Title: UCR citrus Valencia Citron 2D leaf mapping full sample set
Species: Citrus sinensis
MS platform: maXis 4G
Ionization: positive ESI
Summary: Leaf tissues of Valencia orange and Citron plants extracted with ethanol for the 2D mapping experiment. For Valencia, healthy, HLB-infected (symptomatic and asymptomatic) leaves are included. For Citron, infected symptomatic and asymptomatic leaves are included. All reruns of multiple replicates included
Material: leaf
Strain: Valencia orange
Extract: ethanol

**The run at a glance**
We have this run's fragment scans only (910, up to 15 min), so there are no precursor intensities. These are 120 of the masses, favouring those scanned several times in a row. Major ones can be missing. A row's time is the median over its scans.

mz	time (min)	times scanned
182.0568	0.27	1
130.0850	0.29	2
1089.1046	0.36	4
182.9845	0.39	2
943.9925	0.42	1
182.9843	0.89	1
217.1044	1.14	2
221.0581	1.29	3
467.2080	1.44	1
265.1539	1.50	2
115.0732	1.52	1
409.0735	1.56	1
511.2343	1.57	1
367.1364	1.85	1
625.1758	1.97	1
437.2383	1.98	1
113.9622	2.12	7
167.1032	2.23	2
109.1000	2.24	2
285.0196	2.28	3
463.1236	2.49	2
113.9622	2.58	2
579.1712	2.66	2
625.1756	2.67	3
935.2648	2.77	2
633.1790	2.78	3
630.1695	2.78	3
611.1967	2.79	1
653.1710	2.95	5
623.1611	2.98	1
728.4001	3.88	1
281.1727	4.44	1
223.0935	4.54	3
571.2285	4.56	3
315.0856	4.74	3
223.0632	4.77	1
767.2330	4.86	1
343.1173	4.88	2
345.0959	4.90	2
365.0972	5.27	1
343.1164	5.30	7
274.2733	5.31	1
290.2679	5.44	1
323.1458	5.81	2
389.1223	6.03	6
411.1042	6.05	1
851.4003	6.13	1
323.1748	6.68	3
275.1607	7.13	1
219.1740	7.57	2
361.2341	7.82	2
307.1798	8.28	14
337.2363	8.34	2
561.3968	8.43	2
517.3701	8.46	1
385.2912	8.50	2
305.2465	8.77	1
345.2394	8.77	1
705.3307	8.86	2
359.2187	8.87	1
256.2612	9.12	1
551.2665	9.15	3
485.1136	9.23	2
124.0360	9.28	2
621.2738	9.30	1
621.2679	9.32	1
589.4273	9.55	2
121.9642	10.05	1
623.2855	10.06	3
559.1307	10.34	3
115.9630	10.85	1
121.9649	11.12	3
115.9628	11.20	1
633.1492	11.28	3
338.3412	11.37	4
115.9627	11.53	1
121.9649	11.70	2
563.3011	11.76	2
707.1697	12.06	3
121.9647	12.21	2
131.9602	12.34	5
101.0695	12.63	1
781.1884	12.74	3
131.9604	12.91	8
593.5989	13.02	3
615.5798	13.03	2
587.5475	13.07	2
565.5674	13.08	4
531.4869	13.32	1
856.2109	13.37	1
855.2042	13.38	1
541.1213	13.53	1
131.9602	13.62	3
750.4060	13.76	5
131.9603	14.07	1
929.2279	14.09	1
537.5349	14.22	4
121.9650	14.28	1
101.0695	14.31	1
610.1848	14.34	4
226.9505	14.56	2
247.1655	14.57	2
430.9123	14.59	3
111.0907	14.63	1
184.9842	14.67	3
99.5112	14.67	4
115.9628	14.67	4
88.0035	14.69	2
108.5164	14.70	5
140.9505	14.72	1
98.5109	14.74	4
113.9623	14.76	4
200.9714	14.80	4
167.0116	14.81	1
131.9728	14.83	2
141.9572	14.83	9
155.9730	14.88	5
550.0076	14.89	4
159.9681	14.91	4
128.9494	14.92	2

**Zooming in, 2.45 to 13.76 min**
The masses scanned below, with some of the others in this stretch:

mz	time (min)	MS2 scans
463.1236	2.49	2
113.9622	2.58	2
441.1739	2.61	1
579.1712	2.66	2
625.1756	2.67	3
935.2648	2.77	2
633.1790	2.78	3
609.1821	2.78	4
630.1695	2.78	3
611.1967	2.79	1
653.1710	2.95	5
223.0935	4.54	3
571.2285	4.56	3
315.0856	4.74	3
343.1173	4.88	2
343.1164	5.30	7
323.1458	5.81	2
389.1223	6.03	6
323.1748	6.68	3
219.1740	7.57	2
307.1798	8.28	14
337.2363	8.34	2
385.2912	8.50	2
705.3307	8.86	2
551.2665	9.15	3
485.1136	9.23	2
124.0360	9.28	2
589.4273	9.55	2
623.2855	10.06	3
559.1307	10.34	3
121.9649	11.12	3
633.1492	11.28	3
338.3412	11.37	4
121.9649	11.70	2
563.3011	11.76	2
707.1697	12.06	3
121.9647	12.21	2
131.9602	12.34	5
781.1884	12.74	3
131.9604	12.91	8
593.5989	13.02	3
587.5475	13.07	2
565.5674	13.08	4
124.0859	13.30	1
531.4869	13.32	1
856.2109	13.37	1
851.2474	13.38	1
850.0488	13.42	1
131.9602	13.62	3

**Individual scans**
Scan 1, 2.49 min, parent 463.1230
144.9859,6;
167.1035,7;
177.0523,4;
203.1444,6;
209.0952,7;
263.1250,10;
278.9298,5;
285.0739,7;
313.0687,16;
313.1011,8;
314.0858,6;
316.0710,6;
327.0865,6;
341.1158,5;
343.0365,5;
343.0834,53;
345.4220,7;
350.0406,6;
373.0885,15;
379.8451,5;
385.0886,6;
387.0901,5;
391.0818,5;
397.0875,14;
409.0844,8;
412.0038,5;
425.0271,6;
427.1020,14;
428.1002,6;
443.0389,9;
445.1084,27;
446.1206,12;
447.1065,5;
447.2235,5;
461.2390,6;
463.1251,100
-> Neutral losses: 2 H2O to 427.1020. Ion formula C22H23O11+; adduct and structure open.

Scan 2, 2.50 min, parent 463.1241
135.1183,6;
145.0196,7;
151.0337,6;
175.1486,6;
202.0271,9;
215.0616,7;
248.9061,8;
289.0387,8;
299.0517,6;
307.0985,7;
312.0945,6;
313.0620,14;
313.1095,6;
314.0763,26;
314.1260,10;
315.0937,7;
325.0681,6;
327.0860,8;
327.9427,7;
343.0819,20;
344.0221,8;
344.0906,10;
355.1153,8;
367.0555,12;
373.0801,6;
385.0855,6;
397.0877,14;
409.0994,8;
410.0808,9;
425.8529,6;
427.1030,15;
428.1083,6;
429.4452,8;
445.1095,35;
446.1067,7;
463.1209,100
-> Neutral losses: 2 H2O to 427.1030. Ion formula probably C22H23O11+.

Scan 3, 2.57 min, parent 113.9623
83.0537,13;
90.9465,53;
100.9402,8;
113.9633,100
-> Reads as inorganic or metal-containing ion. A better scan would help confirm this.

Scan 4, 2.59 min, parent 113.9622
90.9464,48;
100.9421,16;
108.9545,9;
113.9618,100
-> Reads as inorganic or metal-containing ion. A better scan would help confirm this.

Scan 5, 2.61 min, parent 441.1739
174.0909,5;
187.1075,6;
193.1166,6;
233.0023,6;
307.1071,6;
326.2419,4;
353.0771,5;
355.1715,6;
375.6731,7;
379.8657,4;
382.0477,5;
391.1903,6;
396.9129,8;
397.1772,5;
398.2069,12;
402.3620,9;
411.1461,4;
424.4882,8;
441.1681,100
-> Neutral losses: C3H2O3 to 355.1715. Ion formula probably C19H30NaO10+. A better scan would help confirm this.

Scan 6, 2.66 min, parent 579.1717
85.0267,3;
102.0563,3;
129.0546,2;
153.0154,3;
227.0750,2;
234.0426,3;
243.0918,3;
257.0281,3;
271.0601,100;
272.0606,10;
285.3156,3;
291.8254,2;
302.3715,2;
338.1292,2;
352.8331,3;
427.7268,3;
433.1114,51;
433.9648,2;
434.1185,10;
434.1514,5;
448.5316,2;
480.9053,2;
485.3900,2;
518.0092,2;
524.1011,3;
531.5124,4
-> Neutral losses: C6H10O4 to 433.1114. Tentatively Isorhoifolin, CC1OC(OCC2OC(Oc3cc(O)c4c(=O)cc(-c5ccc(O)cc5)oc4c3)C(O)C(O)C2O)C(O)C(O)C1O or a related isomer (C27H30O14, [M+H]+).

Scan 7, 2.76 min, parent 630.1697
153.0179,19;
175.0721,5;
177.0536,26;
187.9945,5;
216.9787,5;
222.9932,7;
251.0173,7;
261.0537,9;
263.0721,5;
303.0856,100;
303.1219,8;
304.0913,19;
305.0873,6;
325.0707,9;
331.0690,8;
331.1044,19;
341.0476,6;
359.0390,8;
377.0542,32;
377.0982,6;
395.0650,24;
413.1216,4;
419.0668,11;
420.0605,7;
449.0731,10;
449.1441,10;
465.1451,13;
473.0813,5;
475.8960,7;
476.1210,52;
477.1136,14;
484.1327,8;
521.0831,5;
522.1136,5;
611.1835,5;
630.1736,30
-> Candidate ion formulas, none certain: C26H32NO17+, score 0.12.

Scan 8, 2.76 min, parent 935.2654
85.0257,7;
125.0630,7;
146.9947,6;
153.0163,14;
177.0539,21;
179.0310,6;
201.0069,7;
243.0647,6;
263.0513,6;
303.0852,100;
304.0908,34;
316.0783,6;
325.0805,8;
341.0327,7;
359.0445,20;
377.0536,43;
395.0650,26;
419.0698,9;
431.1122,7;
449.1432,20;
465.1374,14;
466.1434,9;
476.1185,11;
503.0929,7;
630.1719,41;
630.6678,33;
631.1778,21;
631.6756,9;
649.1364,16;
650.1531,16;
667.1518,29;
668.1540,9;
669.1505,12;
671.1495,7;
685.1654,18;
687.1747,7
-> Likely formula C39H50O26 ([M+H]+, ion C39H51O26+).

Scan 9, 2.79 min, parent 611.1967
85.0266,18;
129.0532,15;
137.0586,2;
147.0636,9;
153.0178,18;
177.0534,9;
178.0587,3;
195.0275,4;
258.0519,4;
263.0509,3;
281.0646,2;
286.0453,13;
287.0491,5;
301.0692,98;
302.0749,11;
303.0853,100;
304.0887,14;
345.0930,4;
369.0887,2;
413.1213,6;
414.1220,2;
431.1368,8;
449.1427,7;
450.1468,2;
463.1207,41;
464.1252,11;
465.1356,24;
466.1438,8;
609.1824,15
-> Neutral losses: C6H10O4 to 465.1356. [M+H]+ of C28H34O15; probably Hesperidin, COc1ccc(C2CC(=O)c3c(O)cc(OC4OC(COC5OC(C)C(O)C(O)C5O)C(O)C(O)C4O)cc3O2)cc1O or a near isomer. Class: Flavonoids.
Ranked candidates for C28H34O15 [M+H]+:
Hesperidin, COc1ccc(C2CC(=O)c3c(O)cc(OC4OC(COC5OC(C)C(O)C(O)C5O)C(O)C(O)C4O)cc3O2)cc1O 0.35
Neohesperidin, COc1ccc(C2CC(=O)c3c(O)cc(OC4OC(CO)C(O)C(O)C4OC4OC(C)C(O)C(O)C4O)cc3O2)cc1O 0.04
Clematin, COc1cc(C2CC(=O)c3c(O)cc(OC4OC(COC5OC(C)C(O)C(O)C5O)C(O)C(O)C4O)cc3O2)ccc1O 0.04
COc1ccc(C=CC(=O)c2c(O)cc(OC3OC(CO)C(O)C(O)C3OC3OC(C)C(O)C(O)C3O)cc2O)cc1O 0.04
not listed 0.53

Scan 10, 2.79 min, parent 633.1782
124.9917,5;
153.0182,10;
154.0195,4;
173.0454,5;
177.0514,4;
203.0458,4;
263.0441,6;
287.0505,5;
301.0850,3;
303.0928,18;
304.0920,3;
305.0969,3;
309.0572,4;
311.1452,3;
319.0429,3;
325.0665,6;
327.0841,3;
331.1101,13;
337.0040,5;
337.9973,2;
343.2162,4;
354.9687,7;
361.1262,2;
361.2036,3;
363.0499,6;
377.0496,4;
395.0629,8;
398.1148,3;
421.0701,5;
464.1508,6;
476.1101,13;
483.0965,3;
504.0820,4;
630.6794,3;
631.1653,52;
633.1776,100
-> Appears at about the same time as scan 9, and together they fit one molecule, C28H34O15, as [M+H]+ there and [M+Na]+ here. That would make the ion C28H34NaO15+.
Ranked candidates for C28H34O15 [M+Na]+:
Neohesperidin, COc1ccc(C2CC(=O)c3c(O)cc(OC4OC(CO)C(O)C(O)C4OC4OC(C)C(O)C(O)C4O)cc3O2)cc1O 0.10
not listed 0.90

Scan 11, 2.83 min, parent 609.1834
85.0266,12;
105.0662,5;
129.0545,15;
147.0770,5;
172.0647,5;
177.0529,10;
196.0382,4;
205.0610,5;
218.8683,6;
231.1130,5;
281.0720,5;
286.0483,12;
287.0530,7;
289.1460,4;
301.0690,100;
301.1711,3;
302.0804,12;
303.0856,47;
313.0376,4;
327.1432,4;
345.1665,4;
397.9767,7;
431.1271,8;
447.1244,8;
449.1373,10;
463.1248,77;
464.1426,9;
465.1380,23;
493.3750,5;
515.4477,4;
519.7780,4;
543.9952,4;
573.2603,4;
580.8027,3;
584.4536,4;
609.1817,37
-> Neutral losses: C6H10O4 to 463.1248. Tentatively Diosmin, COc1ccc(-c2cc(=O)c3c(O)cc(OC4OC(COC5OC(C)C(O)C(O)C5O)C(O)C(O)C4O)cc3o2)cc1O or a related isomer (C28H32O15, [M+H]+). Class: Flavonoids.

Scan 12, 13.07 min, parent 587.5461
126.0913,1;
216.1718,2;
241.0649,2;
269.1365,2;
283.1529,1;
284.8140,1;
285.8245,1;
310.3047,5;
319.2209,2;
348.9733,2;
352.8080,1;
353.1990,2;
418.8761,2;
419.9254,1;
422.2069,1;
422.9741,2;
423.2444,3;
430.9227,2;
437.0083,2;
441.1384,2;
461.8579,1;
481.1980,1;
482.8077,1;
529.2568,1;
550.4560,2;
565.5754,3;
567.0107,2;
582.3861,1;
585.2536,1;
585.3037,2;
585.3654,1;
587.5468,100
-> Ion formula C36H72N2NaO2+; adduct and structure open. Another ion of the same compound would help confirm this.

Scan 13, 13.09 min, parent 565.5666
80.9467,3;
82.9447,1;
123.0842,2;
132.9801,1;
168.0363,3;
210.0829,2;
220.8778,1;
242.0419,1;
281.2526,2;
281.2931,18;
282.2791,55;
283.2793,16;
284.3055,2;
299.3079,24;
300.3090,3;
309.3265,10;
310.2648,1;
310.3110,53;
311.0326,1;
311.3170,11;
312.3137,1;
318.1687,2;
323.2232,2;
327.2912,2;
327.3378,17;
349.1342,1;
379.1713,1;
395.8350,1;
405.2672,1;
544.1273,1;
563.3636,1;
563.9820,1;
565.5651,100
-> [M+H]+ of C36H72N2O2; probably N-[2-(hexadecanoylamino)ethyl]octadecanamide, CCCCCCCCCCCCCCCCCC(=O)NCCNC(=O)CCCCCCCCCCCCCCC or a near isomer.

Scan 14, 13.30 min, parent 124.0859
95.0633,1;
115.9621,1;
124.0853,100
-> Ion formula probably C6H10N3+. A better scan would help confirm this.

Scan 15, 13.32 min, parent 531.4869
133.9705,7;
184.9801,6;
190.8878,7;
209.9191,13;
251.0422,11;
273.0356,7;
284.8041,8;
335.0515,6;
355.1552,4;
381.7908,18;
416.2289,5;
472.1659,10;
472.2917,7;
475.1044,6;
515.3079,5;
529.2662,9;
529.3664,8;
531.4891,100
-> Ion formula C32H64N2NaO2+; adduct and structure open. Another ion of the same compound would help confirm this.

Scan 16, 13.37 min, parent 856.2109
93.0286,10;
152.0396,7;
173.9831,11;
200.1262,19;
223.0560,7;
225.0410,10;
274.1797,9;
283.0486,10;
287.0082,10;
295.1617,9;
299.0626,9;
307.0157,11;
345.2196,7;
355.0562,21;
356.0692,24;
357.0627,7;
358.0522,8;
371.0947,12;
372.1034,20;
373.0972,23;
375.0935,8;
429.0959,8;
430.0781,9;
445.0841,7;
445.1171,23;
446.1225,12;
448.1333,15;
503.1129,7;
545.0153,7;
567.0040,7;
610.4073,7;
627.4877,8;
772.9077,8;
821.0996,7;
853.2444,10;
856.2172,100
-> Ion formula probably C42H40NaO18+. The selected precursor is its M+1 isotope peak.

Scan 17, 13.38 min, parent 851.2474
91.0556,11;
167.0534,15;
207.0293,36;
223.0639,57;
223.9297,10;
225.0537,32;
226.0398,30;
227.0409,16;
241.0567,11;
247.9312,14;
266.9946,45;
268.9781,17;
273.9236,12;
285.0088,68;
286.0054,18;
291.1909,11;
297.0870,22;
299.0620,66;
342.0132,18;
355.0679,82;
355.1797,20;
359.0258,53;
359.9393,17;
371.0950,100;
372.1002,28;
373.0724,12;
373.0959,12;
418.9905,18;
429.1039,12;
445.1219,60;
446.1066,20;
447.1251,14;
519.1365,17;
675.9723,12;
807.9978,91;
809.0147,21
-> Reads as siloxane background ion. A better scan would help confirm this.

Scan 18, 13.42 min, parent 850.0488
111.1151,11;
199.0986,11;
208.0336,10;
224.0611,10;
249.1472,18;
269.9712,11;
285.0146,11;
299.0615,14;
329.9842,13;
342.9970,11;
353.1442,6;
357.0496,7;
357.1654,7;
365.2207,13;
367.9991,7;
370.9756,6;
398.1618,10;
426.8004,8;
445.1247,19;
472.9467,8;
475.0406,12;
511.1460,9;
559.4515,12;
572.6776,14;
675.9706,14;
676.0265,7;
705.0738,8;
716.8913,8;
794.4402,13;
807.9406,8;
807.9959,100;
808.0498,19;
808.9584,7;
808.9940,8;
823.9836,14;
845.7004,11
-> Neutral losses: C3H6 to 807.9959.

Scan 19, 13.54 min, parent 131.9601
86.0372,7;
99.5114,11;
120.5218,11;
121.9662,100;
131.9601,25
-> Reads as inorganic or metal-containing ion. A better scan would help confirm this.

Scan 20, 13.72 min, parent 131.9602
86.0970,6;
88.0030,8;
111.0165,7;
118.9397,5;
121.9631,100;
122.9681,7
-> Reads as inorganic or metal-containing ion. A better scan would help confirm this.

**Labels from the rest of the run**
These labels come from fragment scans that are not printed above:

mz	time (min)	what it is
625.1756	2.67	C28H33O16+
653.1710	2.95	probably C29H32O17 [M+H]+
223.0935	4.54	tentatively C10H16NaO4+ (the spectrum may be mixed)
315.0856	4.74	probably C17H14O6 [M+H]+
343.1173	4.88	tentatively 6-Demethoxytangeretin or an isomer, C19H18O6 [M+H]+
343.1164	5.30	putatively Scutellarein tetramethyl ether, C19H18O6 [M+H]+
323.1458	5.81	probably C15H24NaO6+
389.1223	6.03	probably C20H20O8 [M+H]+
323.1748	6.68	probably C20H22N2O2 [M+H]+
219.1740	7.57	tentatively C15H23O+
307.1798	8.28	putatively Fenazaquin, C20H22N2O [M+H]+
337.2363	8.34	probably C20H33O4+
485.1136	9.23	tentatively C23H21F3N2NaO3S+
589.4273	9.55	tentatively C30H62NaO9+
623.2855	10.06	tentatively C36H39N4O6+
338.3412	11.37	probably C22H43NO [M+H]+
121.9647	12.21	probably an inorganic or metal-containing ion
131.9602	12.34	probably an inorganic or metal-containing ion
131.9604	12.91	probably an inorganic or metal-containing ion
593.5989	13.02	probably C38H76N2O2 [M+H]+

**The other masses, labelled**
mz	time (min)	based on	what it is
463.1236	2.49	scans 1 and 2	probably C22H23O11+
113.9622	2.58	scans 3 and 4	probably an inorganic or metal-containing ion
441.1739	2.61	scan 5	tentatively C19H30NaO10+
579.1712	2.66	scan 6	tentatively Isorhoifolin or an isomer, C27H30O14 [M+H]+
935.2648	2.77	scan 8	probably C39H50O26 [M+H]+
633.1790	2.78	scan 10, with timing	probably [M+Na]+ of the molecule that gives 611.1967 (likely Hesperidin or an isomer)
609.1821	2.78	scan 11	tentatively Diosmin or an isomer, C28H32O15 [M+H]+
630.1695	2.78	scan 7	not assigned
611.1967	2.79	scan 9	likely Hesperidin or an isomer, C28H34O15 [M+H]+
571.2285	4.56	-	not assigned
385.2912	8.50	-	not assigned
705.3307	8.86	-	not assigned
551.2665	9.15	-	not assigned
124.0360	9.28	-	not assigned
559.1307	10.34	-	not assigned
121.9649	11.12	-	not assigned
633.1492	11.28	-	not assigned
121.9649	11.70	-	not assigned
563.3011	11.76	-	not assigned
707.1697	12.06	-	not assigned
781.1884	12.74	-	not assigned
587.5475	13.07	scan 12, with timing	probably [M+Na]+ of the molecule that gives 565.5674 (likely N-[2-(hexadecanoylamino)ethyl]octadecanamide or an isomer), usually a lab contaminant
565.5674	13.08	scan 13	likely N-[2-(hexadecanoylamino)ethyl]octadecanamide or an isomer, C36H72N2O2 [M+H]+, usually a lab contaminant
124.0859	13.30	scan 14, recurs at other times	tentatively C6H10N3+ (perhaps background, or a peak's tail)
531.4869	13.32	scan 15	probably C32H64N2NaO2+
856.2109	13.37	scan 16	perhaps an isotope peak of C42H40NaO18+
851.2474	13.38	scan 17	probably a siloxane background ion
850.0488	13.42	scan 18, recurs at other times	not assigned (perhaps background, or a peak's tail)
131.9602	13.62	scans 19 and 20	probably an inorganic or metal-containing ion

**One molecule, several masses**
- At 2.79 min, 2 masses probably come from one molecule, likely Hesperidin or an isomer (C28H34O15): 611.1967 [M+H]+ and 633.1790 [M+Na]+.
- At 13.08 min, 2 masses probably come from one molecule, likely N-[2-(hexadecanoylamino)ethyl]octadecanamide or an isomer (C36H72N2O2), usually a lab contaminant: 565.5674 [M+H]+ and 587.5475 [M+Na]+.